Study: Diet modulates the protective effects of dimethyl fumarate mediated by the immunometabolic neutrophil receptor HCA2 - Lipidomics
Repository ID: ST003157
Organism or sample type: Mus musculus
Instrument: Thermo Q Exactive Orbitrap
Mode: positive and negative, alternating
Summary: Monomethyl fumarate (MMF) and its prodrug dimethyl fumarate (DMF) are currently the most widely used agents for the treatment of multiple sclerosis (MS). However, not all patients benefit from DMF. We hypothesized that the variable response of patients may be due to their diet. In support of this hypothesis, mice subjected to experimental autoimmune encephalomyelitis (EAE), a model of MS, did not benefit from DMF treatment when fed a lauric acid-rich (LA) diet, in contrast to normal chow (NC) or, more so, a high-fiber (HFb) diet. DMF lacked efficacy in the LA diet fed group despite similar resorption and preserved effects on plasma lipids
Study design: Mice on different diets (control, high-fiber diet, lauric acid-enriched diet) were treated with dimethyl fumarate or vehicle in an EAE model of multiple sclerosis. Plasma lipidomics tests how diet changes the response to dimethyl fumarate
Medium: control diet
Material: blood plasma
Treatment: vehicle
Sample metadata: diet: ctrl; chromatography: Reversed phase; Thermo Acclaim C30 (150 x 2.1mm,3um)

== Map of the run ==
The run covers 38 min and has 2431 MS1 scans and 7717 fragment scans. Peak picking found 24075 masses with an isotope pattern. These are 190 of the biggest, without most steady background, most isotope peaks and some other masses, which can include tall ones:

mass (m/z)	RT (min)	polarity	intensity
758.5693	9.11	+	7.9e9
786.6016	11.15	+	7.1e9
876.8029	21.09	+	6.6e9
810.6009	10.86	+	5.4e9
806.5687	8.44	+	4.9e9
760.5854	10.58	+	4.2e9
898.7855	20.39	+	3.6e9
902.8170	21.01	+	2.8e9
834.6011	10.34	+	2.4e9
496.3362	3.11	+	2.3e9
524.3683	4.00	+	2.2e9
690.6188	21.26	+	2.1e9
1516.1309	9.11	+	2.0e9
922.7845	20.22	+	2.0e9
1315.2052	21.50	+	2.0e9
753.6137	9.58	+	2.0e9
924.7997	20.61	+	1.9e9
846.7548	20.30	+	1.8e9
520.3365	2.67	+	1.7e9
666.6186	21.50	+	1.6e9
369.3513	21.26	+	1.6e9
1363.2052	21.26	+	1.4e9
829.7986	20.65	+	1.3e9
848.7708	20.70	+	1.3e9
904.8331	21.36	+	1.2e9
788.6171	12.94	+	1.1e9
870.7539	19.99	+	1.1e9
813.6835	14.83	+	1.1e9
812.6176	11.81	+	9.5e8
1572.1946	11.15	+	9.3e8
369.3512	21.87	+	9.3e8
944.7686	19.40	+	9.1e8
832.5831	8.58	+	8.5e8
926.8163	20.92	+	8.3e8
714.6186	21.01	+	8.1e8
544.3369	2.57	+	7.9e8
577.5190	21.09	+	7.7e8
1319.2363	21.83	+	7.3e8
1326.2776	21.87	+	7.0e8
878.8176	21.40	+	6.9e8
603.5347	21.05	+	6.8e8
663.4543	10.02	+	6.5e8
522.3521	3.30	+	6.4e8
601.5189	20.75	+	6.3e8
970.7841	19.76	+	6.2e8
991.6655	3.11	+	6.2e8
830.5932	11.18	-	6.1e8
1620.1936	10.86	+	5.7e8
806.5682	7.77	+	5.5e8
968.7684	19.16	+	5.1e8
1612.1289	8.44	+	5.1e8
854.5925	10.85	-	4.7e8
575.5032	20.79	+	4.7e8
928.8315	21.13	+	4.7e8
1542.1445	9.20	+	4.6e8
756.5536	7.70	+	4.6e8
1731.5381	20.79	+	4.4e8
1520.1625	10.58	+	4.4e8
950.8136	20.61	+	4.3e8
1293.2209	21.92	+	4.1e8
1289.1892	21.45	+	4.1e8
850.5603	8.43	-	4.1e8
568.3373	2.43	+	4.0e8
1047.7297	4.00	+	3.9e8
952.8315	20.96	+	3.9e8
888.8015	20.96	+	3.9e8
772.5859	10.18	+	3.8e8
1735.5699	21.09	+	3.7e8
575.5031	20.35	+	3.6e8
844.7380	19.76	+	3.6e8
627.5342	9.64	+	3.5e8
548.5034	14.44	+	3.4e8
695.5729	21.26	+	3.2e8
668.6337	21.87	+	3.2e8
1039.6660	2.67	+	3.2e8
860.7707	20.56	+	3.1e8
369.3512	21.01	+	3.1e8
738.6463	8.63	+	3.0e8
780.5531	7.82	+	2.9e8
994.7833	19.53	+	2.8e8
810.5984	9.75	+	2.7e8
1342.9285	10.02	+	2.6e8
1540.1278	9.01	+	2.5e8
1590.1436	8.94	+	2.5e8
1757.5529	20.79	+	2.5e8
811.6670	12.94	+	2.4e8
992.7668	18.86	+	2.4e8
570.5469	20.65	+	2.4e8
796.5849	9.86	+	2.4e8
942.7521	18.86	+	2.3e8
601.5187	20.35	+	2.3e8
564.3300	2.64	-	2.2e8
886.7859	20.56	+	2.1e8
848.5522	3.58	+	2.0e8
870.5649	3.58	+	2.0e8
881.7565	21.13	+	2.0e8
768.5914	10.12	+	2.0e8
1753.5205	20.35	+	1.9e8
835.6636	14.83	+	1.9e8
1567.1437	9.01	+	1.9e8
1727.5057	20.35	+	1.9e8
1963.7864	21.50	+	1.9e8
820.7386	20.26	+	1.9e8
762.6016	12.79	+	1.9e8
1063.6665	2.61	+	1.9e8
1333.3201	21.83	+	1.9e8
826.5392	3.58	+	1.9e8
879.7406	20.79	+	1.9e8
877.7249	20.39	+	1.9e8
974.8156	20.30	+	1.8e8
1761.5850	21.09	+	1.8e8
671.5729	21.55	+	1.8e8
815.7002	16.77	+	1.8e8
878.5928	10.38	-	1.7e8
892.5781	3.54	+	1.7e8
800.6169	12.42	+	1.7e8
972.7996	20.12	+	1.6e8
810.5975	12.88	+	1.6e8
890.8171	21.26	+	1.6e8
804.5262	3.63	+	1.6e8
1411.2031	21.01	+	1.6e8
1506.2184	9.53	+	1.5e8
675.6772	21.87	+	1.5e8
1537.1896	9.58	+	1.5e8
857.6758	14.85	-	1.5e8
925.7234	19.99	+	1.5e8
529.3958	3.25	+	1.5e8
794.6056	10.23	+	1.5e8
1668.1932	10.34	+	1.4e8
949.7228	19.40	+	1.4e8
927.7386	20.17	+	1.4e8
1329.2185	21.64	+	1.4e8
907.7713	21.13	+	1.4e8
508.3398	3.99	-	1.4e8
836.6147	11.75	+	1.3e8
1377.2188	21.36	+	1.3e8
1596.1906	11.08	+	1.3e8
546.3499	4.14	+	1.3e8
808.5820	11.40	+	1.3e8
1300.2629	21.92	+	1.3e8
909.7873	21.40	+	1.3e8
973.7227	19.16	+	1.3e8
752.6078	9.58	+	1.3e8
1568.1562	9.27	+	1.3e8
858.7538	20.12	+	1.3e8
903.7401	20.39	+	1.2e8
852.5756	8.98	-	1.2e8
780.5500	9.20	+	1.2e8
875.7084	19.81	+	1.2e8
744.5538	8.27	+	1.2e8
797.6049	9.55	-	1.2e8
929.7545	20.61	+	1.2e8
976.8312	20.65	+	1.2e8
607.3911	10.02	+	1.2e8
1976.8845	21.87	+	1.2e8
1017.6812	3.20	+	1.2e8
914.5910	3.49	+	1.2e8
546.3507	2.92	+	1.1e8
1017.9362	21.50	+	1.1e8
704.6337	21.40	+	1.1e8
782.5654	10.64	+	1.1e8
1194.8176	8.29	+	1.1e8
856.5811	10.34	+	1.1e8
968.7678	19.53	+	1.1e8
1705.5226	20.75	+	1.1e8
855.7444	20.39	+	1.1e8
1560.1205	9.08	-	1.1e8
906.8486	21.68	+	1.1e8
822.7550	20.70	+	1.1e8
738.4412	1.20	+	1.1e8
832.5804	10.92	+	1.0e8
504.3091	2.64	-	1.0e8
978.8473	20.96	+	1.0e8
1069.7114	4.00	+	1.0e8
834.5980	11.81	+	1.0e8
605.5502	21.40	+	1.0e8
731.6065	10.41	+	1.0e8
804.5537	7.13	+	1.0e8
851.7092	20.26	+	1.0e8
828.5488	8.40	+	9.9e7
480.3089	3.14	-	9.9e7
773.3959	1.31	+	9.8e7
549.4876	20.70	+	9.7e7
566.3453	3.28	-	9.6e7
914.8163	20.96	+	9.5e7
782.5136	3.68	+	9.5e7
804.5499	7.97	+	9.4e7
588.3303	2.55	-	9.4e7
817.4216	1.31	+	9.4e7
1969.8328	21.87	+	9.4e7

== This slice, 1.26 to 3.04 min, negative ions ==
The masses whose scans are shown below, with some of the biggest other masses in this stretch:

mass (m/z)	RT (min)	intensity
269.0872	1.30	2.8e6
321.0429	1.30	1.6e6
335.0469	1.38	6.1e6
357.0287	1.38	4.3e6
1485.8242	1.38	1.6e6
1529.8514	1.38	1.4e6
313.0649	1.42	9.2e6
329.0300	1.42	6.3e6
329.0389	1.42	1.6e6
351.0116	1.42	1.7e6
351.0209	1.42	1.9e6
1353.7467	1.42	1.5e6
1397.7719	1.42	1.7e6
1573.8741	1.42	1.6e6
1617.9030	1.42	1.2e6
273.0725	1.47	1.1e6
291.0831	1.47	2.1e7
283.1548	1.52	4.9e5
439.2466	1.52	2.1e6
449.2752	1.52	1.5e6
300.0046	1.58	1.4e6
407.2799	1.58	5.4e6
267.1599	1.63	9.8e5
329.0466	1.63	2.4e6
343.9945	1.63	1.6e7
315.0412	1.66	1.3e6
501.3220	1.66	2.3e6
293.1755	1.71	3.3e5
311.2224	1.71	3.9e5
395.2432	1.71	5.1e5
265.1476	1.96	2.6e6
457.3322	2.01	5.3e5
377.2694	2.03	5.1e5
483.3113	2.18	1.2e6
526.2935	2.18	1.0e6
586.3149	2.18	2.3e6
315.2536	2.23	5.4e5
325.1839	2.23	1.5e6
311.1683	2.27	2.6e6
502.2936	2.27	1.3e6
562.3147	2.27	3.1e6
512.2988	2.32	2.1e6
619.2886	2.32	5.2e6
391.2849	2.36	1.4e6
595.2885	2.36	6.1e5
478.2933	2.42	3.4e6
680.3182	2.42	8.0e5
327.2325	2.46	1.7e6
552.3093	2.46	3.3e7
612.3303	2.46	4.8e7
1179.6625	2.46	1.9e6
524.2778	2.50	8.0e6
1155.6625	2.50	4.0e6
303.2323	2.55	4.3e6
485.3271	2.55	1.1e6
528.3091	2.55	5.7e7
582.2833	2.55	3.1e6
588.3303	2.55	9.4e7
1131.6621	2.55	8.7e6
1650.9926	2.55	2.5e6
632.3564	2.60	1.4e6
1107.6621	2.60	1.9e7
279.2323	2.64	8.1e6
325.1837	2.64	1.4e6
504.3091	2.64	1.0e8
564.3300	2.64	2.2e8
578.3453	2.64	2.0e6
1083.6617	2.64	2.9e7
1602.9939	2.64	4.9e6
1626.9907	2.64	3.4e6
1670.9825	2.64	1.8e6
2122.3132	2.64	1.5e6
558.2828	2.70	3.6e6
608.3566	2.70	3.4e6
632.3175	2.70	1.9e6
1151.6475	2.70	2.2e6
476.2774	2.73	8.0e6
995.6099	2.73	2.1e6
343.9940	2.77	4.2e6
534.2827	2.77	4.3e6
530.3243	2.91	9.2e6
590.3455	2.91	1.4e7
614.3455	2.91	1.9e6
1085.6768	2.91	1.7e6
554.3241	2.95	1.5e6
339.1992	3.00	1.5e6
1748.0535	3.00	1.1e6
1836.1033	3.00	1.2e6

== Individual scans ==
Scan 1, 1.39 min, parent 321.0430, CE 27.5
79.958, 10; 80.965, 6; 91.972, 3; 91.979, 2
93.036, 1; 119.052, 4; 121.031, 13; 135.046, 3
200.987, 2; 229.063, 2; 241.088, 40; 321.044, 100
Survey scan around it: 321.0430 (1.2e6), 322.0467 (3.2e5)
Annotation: Likely formula C15H14O6S ([M-H]-, ion C15H13O6S-). Estimated probability 0.97. Likely class: Isoflavonoids.
Candidates for C15H14O6S [M-H]-, with the chance of each: O=S(=O)(O)Oc1ccc(C2COc3cc(O)ccc3C2)cc1 50%; O=S(=O)(O)Oc1ccc2c(c1)OCC(c1ccc(O)cc1)C2 (in silico) 3%; something else 47%
Peak assignments: m/z 80.965 HO3S-; m/z 119.052 C8H7O-; m/z 121.031 C7H5O2-; m/z 135.046 C8H7O2-; m/z 241.088 C15H13O3-; m/z 321.044 C15H13O6S- precursor

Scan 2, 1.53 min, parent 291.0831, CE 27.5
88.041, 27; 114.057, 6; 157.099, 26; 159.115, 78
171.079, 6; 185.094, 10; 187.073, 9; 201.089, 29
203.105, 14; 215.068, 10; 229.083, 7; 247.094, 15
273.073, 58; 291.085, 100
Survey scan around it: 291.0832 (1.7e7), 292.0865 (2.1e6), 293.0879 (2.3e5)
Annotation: C10H16N2O8, seen as [M-H]-. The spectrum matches EDTA, O=C(O)CN(CCN(CC(=O)O)CC(=O)O)CC(=O)O (MSI level 2). (Organic acids and derivatives / Carboxylic acids and derivatives).
Peak assignments: m/z 88.041 C3H6NO2-; m/z 114.057 C5H8NO2-; m/z 157.099 C7H13N2O2-; m/z 159.115 C7H15N2O2-; m/z 171.079 C7H11N2O3-; m/z 185.094 C8H13N2O3-; m/z 187.073 C7H11N2O4-; m/z 201.089 C8H13N2O4-; m/z 203.105 C8H15N2O4-; m/z 215.068 C8H11N2O5-; m/z 229.083 C9H13N2O5-; m/z 247.094 C9H15N2O6-; m/z 273.073 C10H13N2O7-; m/z 291.085 C10H15N2O8- precursor

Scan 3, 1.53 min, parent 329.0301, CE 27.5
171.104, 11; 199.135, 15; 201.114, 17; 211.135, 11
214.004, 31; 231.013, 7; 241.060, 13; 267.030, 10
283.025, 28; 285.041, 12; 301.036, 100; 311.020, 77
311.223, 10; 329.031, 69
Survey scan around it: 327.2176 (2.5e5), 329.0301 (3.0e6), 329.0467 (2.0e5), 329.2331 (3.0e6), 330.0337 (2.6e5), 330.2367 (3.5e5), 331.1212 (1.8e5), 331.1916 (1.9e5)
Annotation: Composition C16H9O8-; not identified further. Estimated probability 0.95.
Peak assignments: m/z 285.041 C15H9O6-; m/z 301.036 C15H9O7-; m/z 329.031 C16H9O8- precursor

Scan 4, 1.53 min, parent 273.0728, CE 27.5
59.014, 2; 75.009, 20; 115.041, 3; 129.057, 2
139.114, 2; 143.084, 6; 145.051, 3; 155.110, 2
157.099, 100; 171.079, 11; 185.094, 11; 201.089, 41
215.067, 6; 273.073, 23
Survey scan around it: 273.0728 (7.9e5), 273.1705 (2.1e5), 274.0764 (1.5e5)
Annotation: Appears at about the same time as scan 2, and together they fit one molecule, C10H16N2O8, as [M-H]- there and [M-H-H2O]- here. From this scan alone: [M-H]- of C10H14N2O7; best candidate, uncertain: O=C(O)CN(CCN1CC(=O)OC(=O)C1)CC(=O)O. Estimated probability 0.54. Likely class: Carboxylic acids and derivatives.
Candidates for C10H14N2O7 [M-H]-, with the chance of each: O=C(O)CN(CCN1CC(=O)OC(=O)C1)CC(=O)O 54%; something else 46%
Peak assignments: m/z 75.009 C2H3O3-; m/z 143.084 C6H11N2O2-; m/z 157.099 C7H13N2O2-; m/z 171.079 C7H11N2O3-; m/z 185.094 C8H13N2O3-; m/z 201.089 C8H13N2O4-; m/z 215.067 C8H11N2O5-; m/z 273.073 C10H13N2O7- precursor

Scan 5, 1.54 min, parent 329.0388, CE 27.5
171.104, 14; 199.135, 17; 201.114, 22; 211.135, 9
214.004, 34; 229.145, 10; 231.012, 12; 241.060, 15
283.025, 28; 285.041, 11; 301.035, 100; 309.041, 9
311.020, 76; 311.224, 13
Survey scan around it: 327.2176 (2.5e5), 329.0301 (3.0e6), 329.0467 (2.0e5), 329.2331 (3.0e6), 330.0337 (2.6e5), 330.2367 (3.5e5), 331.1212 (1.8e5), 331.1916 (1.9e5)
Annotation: No formula scored well. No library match. The spectrum may be mixed.

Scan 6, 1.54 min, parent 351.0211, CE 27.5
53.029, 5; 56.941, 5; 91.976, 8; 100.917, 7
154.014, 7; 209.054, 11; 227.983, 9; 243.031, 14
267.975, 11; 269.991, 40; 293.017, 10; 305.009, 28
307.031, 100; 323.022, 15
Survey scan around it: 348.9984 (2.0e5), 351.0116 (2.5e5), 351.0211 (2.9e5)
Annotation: Mass differences fit CO2 to 307.031. Candidate ion formulas, none certain: C12H7N4O9- 0.46. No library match.

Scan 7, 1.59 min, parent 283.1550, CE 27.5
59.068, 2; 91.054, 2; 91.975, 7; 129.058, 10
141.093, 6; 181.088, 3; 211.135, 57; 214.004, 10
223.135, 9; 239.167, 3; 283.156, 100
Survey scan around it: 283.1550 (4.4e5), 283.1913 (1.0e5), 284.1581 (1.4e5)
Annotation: Composition C15H23O5-; not identified further. Estimated probability 1.00.
Peak assignments: m/z 141.093 C8H13O2-; m/z 181.088 C10H13O3-; m/z 211.135 C12H19O3-; m/z 223.135 C13H19O3-; m/z 239.167 C14H23O3-; m/z 283.156 C15H23O5- precursor

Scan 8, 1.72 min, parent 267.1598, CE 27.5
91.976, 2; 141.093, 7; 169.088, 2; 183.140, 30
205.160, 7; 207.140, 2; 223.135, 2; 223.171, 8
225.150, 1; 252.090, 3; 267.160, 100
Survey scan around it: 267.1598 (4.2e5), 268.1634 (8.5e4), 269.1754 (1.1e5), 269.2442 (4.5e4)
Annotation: Likely formula C15H24O4 ([M-H]-, ion C15H23O4-). Estimated probability 0.94.
Peak assignments: m/z 141.093 C8H13O2-; m/z 169.088 C9H13O3-; m/z 183.140 C11H19O2-; m/z 205.160 C14H21O-; m/z 207.140 C13H19O2-; m/z 223.135 C13H19O3-; m/z 223.171 C14H23O2-; m/z 225.150 C13H21O3-; m/z 267.160 C15H23O4- precursor

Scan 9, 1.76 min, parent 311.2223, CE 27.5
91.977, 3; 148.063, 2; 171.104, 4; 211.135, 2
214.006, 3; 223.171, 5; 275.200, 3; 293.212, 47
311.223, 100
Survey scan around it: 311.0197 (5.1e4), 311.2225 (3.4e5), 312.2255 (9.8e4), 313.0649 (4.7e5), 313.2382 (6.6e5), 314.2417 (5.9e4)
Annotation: Composition C18H31O4-; not identified further. Estimated probability 1.00. Likely class: Fatty Acyls.
Peak assignments: m/z 171.104 C9H15O3-; m/z 211.135 C12H19O3-; m/z 223.171 C14H23O2-; m/z 275.200 C18H27O2-; m/z 293.212 C18H29O3-; m/z 311.223 C18H31O4- precursor

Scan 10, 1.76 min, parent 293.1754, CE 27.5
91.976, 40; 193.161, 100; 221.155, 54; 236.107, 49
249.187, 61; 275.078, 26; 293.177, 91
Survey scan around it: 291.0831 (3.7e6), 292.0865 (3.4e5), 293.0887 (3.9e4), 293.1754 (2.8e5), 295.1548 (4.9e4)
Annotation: Likely formula C17H26O4 ([M-H]-, ion C17H25O4-). Estimated probability 0.78.
Peak assignments: m/z 193.161 C13H21O-; m/z 221.155 C14H21O2-; m/z 249.187 C16H25O2-; m/z 293.177 C17H25O4- precursor

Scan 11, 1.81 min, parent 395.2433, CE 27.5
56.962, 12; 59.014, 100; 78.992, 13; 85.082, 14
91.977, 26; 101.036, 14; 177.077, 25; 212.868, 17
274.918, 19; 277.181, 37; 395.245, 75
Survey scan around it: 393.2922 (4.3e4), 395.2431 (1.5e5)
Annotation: Composition C22H35O6-; not identified further. A better scan would help confirm this. Estimated probability 0.98.
Peak assignments: m/z 59.014 C2H3O2-; m/z 177.077 C7H13O5-; m/z 277.181 C17H25O3-; m/z 395.245 C22H35O6- precursor

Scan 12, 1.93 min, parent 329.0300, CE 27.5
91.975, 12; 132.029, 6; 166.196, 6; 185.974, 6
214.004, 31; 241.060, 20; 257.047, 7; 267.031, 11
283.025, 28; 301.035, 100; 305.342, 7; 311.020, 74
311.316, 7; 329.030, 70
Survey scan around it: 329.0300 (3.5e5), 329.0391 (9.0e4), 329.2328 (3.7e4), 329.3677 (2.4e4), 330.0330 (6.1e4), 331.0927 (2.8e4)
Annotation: Composition C16H9O8-; not identified further. Estimated probability 0.98.
Peak assignments: m/z 257.047 C14H9O5-; m/z 301.035 C15H9O7-; m/z 329.030 C16H9O8- precursor

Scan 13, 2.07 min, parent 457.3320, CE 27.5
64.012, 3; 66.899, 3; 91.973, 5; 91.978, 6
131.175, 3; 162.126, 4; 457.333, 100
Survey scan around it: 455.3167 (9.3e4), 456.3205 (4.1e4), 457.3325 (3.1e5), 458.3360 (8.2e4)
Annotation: Ion formula probably C29H45O4-.

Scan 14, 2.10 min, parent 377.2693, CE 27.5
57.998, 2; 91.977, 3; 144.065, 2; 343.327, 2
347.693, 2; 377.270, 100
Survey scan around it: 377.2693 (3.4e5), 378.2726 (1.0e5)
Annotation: Ion formula probably C23H37O4-.

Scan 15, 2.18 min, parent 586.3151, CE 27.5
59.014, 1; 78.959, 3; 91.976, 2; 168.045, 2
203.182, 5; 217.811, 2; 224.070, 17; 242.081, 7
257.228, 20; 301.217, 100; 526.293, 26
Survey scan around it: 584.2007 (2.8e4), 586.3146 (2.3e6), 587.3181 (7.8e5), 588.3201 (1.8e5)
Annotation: Level 3: LPC 20:5 | C28H48NO7P | [M+HCOO]-.
Peak assignments: m/z 203.182 C15H23-; m/z 224.070 C7H15NO5P-; m/z 242.081 C7H17NO6P-; m/z 257.228 C19H29-; m/z 301.217 C20H29O2-; m/z 526.293 C27H45NO7P-

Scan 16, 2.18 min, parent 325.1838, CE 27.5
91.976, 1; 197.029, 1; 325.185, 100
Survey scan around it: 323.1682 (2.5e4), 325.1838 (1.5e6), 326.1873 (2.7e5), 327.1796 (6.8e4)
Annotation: Composition C18H29O3S-; not identified further. Estimated probability 0.99.
Candidates for C18H30O3S [M-H]-, with the chance of each: 2-dodecylbenzenesulfonic acid, CCCCCCCCCCCCc1ccccc1S(=O)(=O)O 7%; 4-(2,4,6-trimethylnonyl)benzenesulfonic acid, CCCC(C)CC(C)CC(C)Cc1ccc(S(=O)(=O)O)cc1 5%; 4-(4,6,8-trimethylnonan-2-yl)benzenesulfonic acid, CC(C)CC(C)CC(C)CC(C)c1ccc(S(=O)(=O)O)cc1 4%; 4-(4-methylundecan-4-yl)benzenesulfonic acid, CCCCCCCC(C)(CCC)c1ccc(S(=O)(=O)O)cc1 4%; Dodecylbenzenesulfonic acid, CCCCCCCCCCCCc1ccc(S(=O)(=O)O)cc1 4%; something else 76%
Peak assignments: m/z 197.029 C9H9O3S-; m/z 325.185 C18H29O3S- precursor

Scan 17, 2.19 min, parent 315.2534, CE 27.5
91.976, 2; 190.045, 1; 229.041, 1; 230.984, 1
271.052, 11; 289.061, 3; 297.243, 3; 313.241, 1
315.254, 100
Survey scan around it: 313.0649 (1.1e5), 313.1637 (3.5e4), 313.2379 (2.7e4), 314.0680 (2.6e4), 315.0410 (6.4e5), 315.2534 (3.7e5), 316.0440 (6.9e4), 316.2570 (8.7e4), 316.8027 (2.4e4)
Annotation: Likely formula C18H36O4 ([M-H]-, ion C18H35O4-). The spectrum may be mixed.

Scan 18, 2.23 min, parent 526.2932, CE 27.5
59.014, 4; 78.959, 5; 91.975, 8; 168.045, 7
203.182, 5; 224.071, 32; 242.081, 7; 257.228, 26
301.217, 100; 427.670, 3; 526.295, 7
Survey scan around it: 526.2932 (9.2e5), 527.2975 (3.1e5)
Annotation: Comes out with scan 15, whose fragments include this mass, so it may be a piece formed before the scan. From this scan alone: Composition C27H45NO7P-; not identified further. Estimated probability 0.99. Likely class: Glycerophospholipids.
Peak assignments: m/z 59.014 C2H3O2-; m/z 78.959 O3P-; m/z 203.182 C15H23-; m/z 242.081 C7H17NO6P-; m/z 257.228 C19H29-; m/z 301.217 C20H29O2-; m/z 526.295 C27H45NO7P- precursor

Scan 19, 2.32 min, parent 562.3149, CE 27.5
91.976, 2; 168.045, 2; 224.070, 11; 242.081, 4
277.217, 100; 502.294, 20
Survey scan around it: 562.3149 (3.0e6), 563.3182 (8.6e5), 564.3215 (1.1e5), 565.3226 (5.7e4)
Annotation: [M+HCOO]- of LPC 18:3, C26H48NO7P (rule-based lipid annotation).
Peak assignments: m/z 224.070 C7H15NO5P-; m/z 277.217 C18H29O2-; m/z 502.294 C25H45NO7P-

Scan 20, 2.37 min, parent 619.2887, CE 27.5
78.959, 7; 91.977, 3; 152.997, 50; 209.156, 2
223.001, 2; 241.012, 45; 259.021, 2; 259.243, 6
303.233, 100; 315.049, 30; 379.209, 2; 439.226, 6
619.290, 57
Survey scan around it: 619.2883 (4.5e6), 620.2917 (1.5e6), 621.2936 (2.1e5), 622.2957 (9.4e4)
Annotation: [M-H]- of LPI 20:4, C29H49O12P (rule-based lipid annotation). Double-bond position and branching are not determined.
Peak assignments: m/z 78.959 O3P-; m/z 152.997 C3H6O5P-; m/z 241.012 C6H10O8P-; m/z 259.243 C19H31-; m/z 303.233 C20H31O2-; m/z 315.049 C9H16O10P-; m/z 439.226 C23H36O6P-; m/z 619.290 C29H48O12P- precursor

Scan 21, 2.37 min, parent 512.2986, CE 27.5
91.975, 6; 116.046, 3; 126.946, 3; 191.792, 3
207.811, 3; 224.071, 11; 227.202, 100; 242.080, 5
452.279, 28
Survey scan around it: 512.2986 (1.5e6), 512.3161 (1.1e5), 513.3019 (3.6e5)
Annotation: Fragments are those of a lysophosphatidylcholine. Mass fits LPC 14:0, C22H46NO7P, as [M+HCOO]-. The spectrum gives chain length, not branching or attachment site.
Peak assignments: m/z 227.202 C14H27O2-; m/z 242.080 C7H17NO6P-; m/z 452.279 C21H43NO7P-

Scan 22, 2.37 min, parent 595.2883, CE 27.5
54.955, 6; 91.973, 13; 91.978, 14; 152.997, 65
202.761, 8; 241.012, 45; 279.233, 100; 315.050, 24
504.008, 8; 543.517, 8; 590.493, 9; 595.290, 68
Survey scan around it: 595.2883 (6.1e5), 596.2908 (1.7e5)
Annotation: Lipid: LPI 18:2 (C27H49O12P, [M-H]-). Double-bond position and branching are not determined.
Peak assignments: m/z 152.997 C3H6O5P-; m/z 241.012 C6H10O8P-; m/z 279.233 C18H31O2-; m/z 595.290 C27H48O12P- precursor

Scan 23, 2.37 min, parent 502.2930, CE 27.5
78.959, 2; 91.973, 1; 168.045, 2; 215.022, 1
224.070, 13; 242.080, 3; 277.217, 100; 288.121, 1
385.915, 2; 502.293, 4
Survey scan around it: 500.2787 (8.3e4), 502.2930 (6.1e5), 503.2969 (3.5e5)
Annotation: Comes out with scan 19, whose fragments include this mass, so it may be a piece formed before the scan. Going by this scan only: Likely formula C25H46NO7P ([M-H]-, ion C25H45NO7P-). Estimated probability 0.99. Likely class: Glycerophospholipids.
Candidates for C25H46NO7P [M-H]-, with the chance of each: CCC=CCC=CCC=CCCCCCCCC(=O)OCC(O)COP(=O)(O)OCCN(C)C 43%; something else 57%
Peak assignments: m/z 224.070 C7H15NO5P-; m/z 277.217 C18H29O2-; m/z 502.293 C25H45NO7P- precursor

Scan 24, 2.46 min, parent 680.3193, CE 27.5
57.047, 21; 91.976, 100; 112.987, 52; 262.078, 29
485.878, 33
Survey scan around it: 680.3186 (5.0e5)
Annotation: Composition C32H52NNaO11P-; not identified further. This ion alone may not settle the call. Estimated probability 0.97.
Peak assignments: m/z 112.987 C2H2NaO4-

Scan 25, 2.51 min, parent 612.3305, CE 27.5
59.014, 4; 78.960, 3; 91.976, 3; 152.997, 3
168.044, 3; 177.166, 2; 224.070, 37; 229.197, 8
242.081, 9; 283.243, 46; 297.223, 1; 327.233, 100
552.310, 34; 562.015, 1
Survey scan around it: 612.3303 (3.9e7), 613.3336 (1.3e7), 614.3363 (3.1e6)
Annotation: LPC 22:6, C30H50NO7P, [M+HCOO]-; lysophosphatidylcholine by its class-specific fragments. Double-bond position and branching are not determined.
Peak assignments: m/z 224.070 C7H15NO5P-; m/z 229.197 C17H25-; m/z 242.081 C7H17NO6P-; m/z 283.243 C21H31-; m/z 552.310 C29H47NO7P-

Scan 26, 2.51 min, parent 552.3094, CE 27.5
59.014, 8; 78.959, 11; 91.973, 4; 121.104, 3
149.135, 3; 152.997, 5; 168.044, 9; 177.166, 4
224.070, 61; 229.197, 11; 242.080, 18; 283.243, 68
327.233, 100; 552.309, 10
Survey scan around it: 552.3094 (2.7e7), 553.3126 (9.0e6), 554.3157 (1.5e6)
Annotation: Appears at about the same time as scan 25, which has this ion among its fragments, so it may be a piece formed before the scan. From this scan alone: Composition C29H47NO7P-; not identified further. Estimated probability 0.97. Likely class: Glycerophospholipids.
Peak assignments: m/z 59.014 C2H3O2-; m/z 78.959 O3P-; m/z 152.997 C3H6O5P-; m/z 168.044 C4H11NO4P-; m/z 224.070 C7H15NO5P-; m/z 229.197 C17H25-; m/z 242.080 C7H17NO6P-; m/z 283.243 C21H31-; m/z 552.309 C29H47NO7P- precursor

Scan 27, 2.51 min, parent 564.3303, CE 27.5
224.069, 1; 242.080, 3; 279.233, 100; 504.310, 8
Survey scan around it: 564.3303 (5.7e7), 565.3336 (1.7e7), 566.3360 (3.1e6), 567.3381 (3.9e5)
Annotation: Likely formula C26H50NO7P ([M+HCOO]-, ion C27H51NO9P-). Estimated probability 1.00. Likely class: Glycerophospholipids.
Peak assignments: m/z 279.233 C18H31O2-; m/z 504.310 C25H47NO7P-

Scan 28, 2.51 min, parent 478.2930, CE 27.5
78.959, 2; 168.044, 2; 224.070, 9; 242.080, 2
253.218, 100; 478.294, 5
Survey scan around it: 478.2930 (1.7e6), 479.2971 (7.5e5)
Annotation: Likely formula C23H46NO7P ([M-H]-, ion C23H45NO7P-). Estimated probability 0.99. Likely class: Glycerophospholipids.
Candidates for C23H46NO7P [M-H]-, with the chance of each: CCCCCCC=CCCCCCCCC(=O)OCC(O)COP(=O)(O)OCCN(C)C (in silico) 15%; something else 85%
Peak assignments: m/z 224.070 C7H15NO5P-; m/z 253.218 C16H29O2-; m/z 478.294 C23H45NO7P- precursor

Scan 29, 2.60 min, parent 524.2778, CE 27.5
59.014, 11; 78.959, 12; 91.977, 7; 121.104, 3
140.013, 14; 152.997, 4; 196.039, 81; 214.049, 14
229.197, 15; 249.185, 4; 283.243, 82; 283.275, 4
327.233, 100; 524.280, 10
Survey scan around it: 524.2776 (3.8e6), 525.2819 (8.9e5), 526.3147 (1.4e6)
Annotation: LPE 22:6, C27H44NO7P, [M-H]-; lysophosphatidylethanolamine by its class-specific fragments.
Peak assignments: m/z 59.014 C2H3O2-; m/z 78.959 O3P-; m/z 140.013 C2H7NO4P-; m/z 196.039 C5H11NO5P-; m/z 214.049 C5H13NO6P-; m/z 229.197 C17H25-; m/z 283.243 C21H31-; m/z 524.280 C27H43NO7P- precursor

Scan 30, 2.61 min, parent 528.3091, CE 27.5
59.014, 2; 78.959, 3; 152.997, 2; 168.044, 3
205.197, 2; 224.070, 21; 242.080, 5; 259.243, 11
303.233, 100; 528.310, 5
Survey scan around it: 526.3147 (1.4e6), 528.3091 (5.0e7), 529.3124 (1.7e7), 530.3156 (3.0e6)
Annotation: Composition C27H47NO7P-; not identified further. Estimated probability 1.00. Likely class: Glycerophospholipids.
Peak assignments: m/z 224.070 C7H15NO5P-; m/z 242.080 C7H17NO6P-; m/z 259.243 C19H31-; m/z 303.233 C20H31O2-; m/z 528.310 C27H47NO7P- precursor

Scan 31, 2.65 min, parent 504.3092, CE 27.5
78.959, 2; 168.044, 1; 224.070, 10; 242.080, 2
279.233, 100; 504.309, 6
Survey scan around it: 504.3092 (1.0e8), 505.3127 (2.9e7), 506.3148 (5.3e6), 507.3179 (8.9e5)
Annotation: Composition C25H47NO7P-; not identified further. Estimated probability 1.00. Likely class: Glycerophospholipids.
Peak assignments: m/z 224.070 C7H15NO5P-; m/z 279.233 C18H31O2-; m/z 504.309 C25H47NO7P- precursor

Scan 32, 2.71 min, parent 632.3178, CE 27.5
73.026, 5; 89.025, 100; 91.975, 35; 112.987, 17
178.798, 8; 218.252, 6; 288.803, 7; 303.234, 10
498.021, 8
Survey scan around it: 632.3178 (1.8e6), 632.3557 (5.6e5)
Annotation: Comes out with scan 27, and the two masses fit one molecule, C26H50NO7P, as [M+HCOO]- there and [M+HCOO+HCOONa]- here. So this ion is probably C28H52NNaO11P-.
Peak assignments: m/z 89.025 C3H5O3-

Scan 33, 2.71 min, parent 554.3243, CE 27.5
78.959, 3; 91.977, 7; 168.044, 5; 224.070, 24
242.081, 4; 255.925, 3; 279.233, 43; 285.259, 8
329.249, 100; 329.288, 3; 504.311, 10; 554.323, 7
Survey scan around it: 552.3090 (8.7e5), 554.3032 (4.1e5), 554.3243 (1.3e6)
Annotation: Ion formula probably C29H49NO7P-. Estimated probability 0.75.
Peak assignments: m/z 168.044 C4H11NO4P-; m/z 224.070 C7H15NO5P-; m/z 279.233 C18H31O2-; m/z 285.259 C21H33-; m/z 329.249 C22H33O2-; m/z 504.311 C25H47NO7P-; m/z 554.323 C29H49NO7P- precursor

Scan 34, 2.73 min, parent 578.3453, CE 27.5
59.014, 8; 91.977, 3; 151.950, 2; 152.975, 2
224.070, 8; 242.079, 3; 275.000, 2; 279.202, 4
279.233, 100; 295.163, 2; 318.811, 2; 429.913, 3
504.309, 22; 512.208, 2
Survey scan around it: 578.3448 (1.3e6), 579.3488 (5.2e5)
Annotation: Probably LPC 18:2, C26H50NO7P, as [M+CH3COO]-. Estimated probability 0.85.
Peak assignments: m/z 59.014 C2H3O2-; m/z 224.070 C7H15NO5P-; m/z 279.233 C18H31O2-; m/z 504.309 C25H47NO7P-

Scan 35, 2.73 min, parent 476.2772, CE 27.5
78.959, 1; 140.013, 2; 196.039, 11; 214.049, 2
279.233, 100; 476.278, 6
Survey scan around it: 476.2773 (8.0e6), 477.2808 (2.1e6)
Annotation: Level 3: LPE 18:2 | C23H44NO7P | [M-H]-. The chain is known only by its carbons and double bonds.
Peak assignments: m/z 196.039 C5H11NO5P-; m/z 279.233 C18H31O2-; m/z 476.278 C23H43NO7P- precursor

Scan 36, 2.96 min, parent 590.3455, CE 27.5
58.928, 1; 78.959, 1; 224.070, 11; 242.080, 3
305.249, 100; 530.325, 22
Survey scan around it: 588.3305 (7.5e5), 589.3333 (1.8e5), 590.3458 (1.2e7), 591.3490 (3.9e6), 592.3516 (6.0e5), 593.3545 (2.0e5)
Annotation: Lipid: LPC 20:3 (C28H52NO7P, [M+HCOO]-).
Peak assignments: m/z 224.070 C7H15NO5P-; m/z 305.249 C20H33O2-; m/z 530.325 C27H49NO7P-

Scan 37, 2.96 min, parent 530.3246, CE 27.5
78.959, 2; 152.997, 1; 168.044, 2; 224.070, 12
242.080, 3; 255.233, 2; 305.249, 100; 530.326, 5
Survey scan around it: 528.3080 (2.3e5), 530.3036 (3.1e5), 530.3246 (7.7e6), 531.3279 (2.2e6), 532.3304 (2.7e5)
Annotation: Comes out with scan 36, which has this ion among its fragments, so it may be a piece broken off in the ion source. Without that clue: Composition C27H49NO7P-; not identified further. Estimated probability 0.96. Likely class: Glycerophospholipids.
Peak assignments: m/z 224.070 C7H15NO5P-; m/z 305.249 C20H33O2-; m/z 530.326 C27H49NO7P- precursor

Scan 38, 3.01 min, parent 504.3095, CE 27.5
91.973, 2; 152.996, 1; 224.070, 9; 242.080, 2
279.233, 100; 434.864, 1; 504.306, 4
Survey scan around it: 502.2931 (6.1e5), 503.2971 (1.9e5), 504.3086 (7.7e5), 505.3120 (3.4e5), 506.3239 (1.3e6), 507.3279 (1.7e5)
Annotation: Likely formula C25H48NO7P ([M-H]-, ion C25H47NO7P-). Estimated probability 0.99. Likely class: Glycerophospholipids.
Candidates for C25H48NO7P [M-H]-, with the chance of each: CCCCCC=CCC=CCCCCCCCC(=O)OCC(O)COP(=O)(O)OCCN(C)C (in silico) 13%; CCCCCC=CCC=CCCCCCCCC(=O)OC(CO)COP(=O)(O)OCCN(C)C 13%; something else 74%
Peak assignments: m/z 224.070 C7H15NO5P-; m/z 279.233 C18H31O2-; m/z 504.306 C25H47NO7P- precursor

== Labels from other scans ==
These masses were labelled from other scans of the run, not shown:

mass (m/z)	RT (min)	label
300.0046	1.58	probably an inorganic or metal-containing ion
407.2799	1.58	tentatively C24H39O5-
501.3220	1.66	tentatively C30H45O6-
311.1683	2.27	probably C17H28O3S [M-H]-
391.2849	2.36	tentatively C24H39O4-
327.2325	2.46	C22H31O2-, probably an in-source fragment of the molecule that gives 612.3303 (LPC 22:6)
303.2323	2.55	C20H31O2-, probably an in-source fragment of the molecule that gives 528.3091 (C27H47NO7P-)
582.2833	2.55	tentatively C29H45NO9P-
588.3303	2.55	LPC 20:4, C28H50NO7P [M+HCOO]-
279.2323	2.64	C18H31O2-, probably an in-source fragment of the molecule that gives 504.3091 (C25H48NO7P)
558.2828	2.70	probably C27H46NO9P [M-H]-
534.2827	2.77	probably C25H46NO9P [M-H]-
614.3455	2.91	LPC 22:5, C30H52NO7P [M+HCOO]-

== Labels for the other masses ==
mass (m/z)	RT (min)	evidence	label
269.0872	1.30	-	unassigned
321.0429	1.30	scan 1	probably C15H14O6S [M-H]-
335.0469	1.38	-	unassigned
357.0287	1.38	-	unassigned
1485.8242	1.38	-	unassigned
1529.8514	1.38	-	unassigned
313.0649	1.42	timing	probably [M+Na-2H]- of the molecule that gives 291.0831 (putatively EDTA), usually a lab contaminant
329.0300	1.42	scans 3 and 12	C16H9O8-
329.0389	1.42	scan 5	unassigned
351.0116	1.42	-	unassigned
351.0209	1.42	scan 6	unassigned
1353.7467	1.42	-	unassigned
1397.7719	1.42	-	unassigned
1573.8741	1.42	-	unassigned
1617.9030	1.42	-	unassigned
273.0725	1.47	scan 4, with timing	tentatively O=C(O)CN(CCN1CC(=O)OC(=O)C1)CC(=O)O, C10H14N2O7 [M-H]-, though it may just be [M-H-H2O]- of the molecule that gives 291.0831 (putatively EDTA), usually a lab contaminant
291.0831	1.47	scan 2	putatively EDTA, C10H16N2O8 [M-H]-, usually a lab contaminant
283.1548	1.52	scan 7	C15H23O5-
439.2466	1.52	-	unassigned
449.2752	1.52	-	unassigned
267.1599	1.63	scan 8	probably C15H24O4 [M-H]-
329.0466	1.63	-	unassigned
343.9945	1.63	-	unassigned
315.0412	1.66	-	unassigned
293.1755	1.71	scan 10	probably C17H26O4 [M-H]-
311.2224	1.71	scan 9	C18H31O4-
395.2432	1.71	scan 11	probably C22H35O6-
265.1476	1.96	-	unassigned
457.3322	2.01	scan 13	tentatively C29H45O4-
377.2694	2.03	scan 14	tentatively C23H37O4-
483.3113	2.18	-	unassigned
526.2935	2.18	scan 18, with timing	C27H45NO7P-, probably an in-source fragment of the molecule that gives 586.3149 (LPC 20:5)
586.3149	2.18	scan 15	LPC 20:5, C28H48NO7P [M+HCOO]-
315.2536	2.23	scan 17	probably C18H36O4 [M-H]- (the spectrum may be mixed)
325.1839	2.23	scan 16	C18H29O3S-
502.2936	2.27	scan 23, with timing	C25H45NO7P-, probably an in-source fragment of the molecule that gives 562.3147 (LPC 18:3)
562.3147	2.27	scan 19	LPC 18:3, C26H48NO7P [M+HCOO]-
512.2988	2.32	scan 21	LPC 14:0, C22H46NO7P [M+HCOO]-
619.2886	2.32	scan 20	LPI 20:4, C29H49O12P [M-H]-
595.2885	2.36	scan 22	LPI 18:2, C27H49O12P [M-H]-
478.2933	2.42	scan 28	probably C23H46NO7P [M-H]-
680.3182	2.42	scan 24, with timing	probably [M+HCOO+HCOONa]- of the molecule that gives 612.3303 (LPC 22:6)
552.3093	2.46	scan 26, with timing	C29H47NO7P-, probably an in-source fragment of the molecule that gives 612.3303 (LPC 22:6)
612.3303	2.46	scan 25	LPC 22:6, C30H50NO7P [M+HCOO]-
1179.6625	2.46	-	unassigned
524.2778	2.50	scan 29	LPE 22:6, C27H44NO7P [M-H]-
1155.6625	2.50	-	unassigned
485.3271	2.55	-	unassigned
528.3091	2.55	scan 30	C27H47NO7P-
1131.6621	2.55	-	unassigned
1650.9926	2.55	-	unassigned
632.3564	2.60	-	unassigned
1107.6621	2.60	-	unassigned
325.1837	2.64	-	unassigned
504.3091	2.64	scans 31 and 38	probably C25H48NO7P [M-H]-
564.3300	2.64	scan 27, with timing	probably [M+HCOO]- of the molecule that gives 578.3453 (likely LPC 18:2)
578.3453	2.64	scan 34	likely LPC 18:2, C26H50NO7P [M+CH3COO]-
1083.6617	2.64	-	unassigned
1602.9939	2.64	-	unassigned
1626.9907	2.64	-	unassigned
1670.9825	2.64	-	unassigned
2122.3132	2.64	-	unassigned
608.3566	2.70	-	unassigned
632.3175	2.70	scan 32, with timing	probably C28H52NNaO11P-, though it may just be [M+CF3COO]- of the molecule that gives 578.3453 (likely LPC 18:2)
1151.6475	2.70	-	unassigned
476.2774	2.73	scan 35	LPE 18:2, C23H44NO7P [M-H]-
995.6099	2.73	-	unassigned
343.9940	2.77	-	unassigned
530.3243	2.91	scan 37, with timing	C27H49NO7P-, probably an in-source fragment of the molecule that gives 590.3455 (LPC 20:3)
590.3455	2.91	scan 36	LPC 20:3, C28H52NO7P [M+HCOO]-
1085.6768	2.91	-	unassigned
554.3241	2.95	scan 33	tentatively C29H49NO7P-
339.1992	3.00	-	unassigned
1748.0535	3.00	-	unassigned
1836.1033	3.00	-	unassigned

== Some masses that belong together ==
- At 1.47 min, 2 masses probably come from one molecule, putatively EDTA (C10H16N2O8), usually a lab contaminant: 291.0831 [M-H]- and 313.0649 [M+Na-2H]-.
- At 2.18 min, 2 masses probably come from one molecule, LPC 20:5 (C28H48NO7P): 586.3149 [M+HCOO]- and 526.2935 fragment.
- At 2.27 min, 2 masses probably come from one molecule, LPC 18:3 (C26H48NO7P): 562.3147 [M+HCOO]- and 502.2936 fragment.
- At 2.46 min, 4 masses probably come from one molecule, LPC 22:6 (C30H50NO7P): 612.3303 [M+HCOO]-, 680.3182 [M+HCOO+HCOONa]-, 327.2325 fragment and 552.3093 fragment.
- At 2.64 min, 2 masses probably come from one molecule, likely LPC 18:2 (C26H50NO7P): 578.3453 [M+CH3COO]- and 564.3300 [M+HCOO]-.
- At 2.64 min, 2 masses probably come from one molecule, C25H48NO7P: 504.3091 [M-H]- and 279.2323 fragment.
- At 2.91 min, 2 masses probably come from one molecule, LPC 20:3 (C28H52NO7P): 590.3455 [M+HCOO]- and 530.3243 fragment.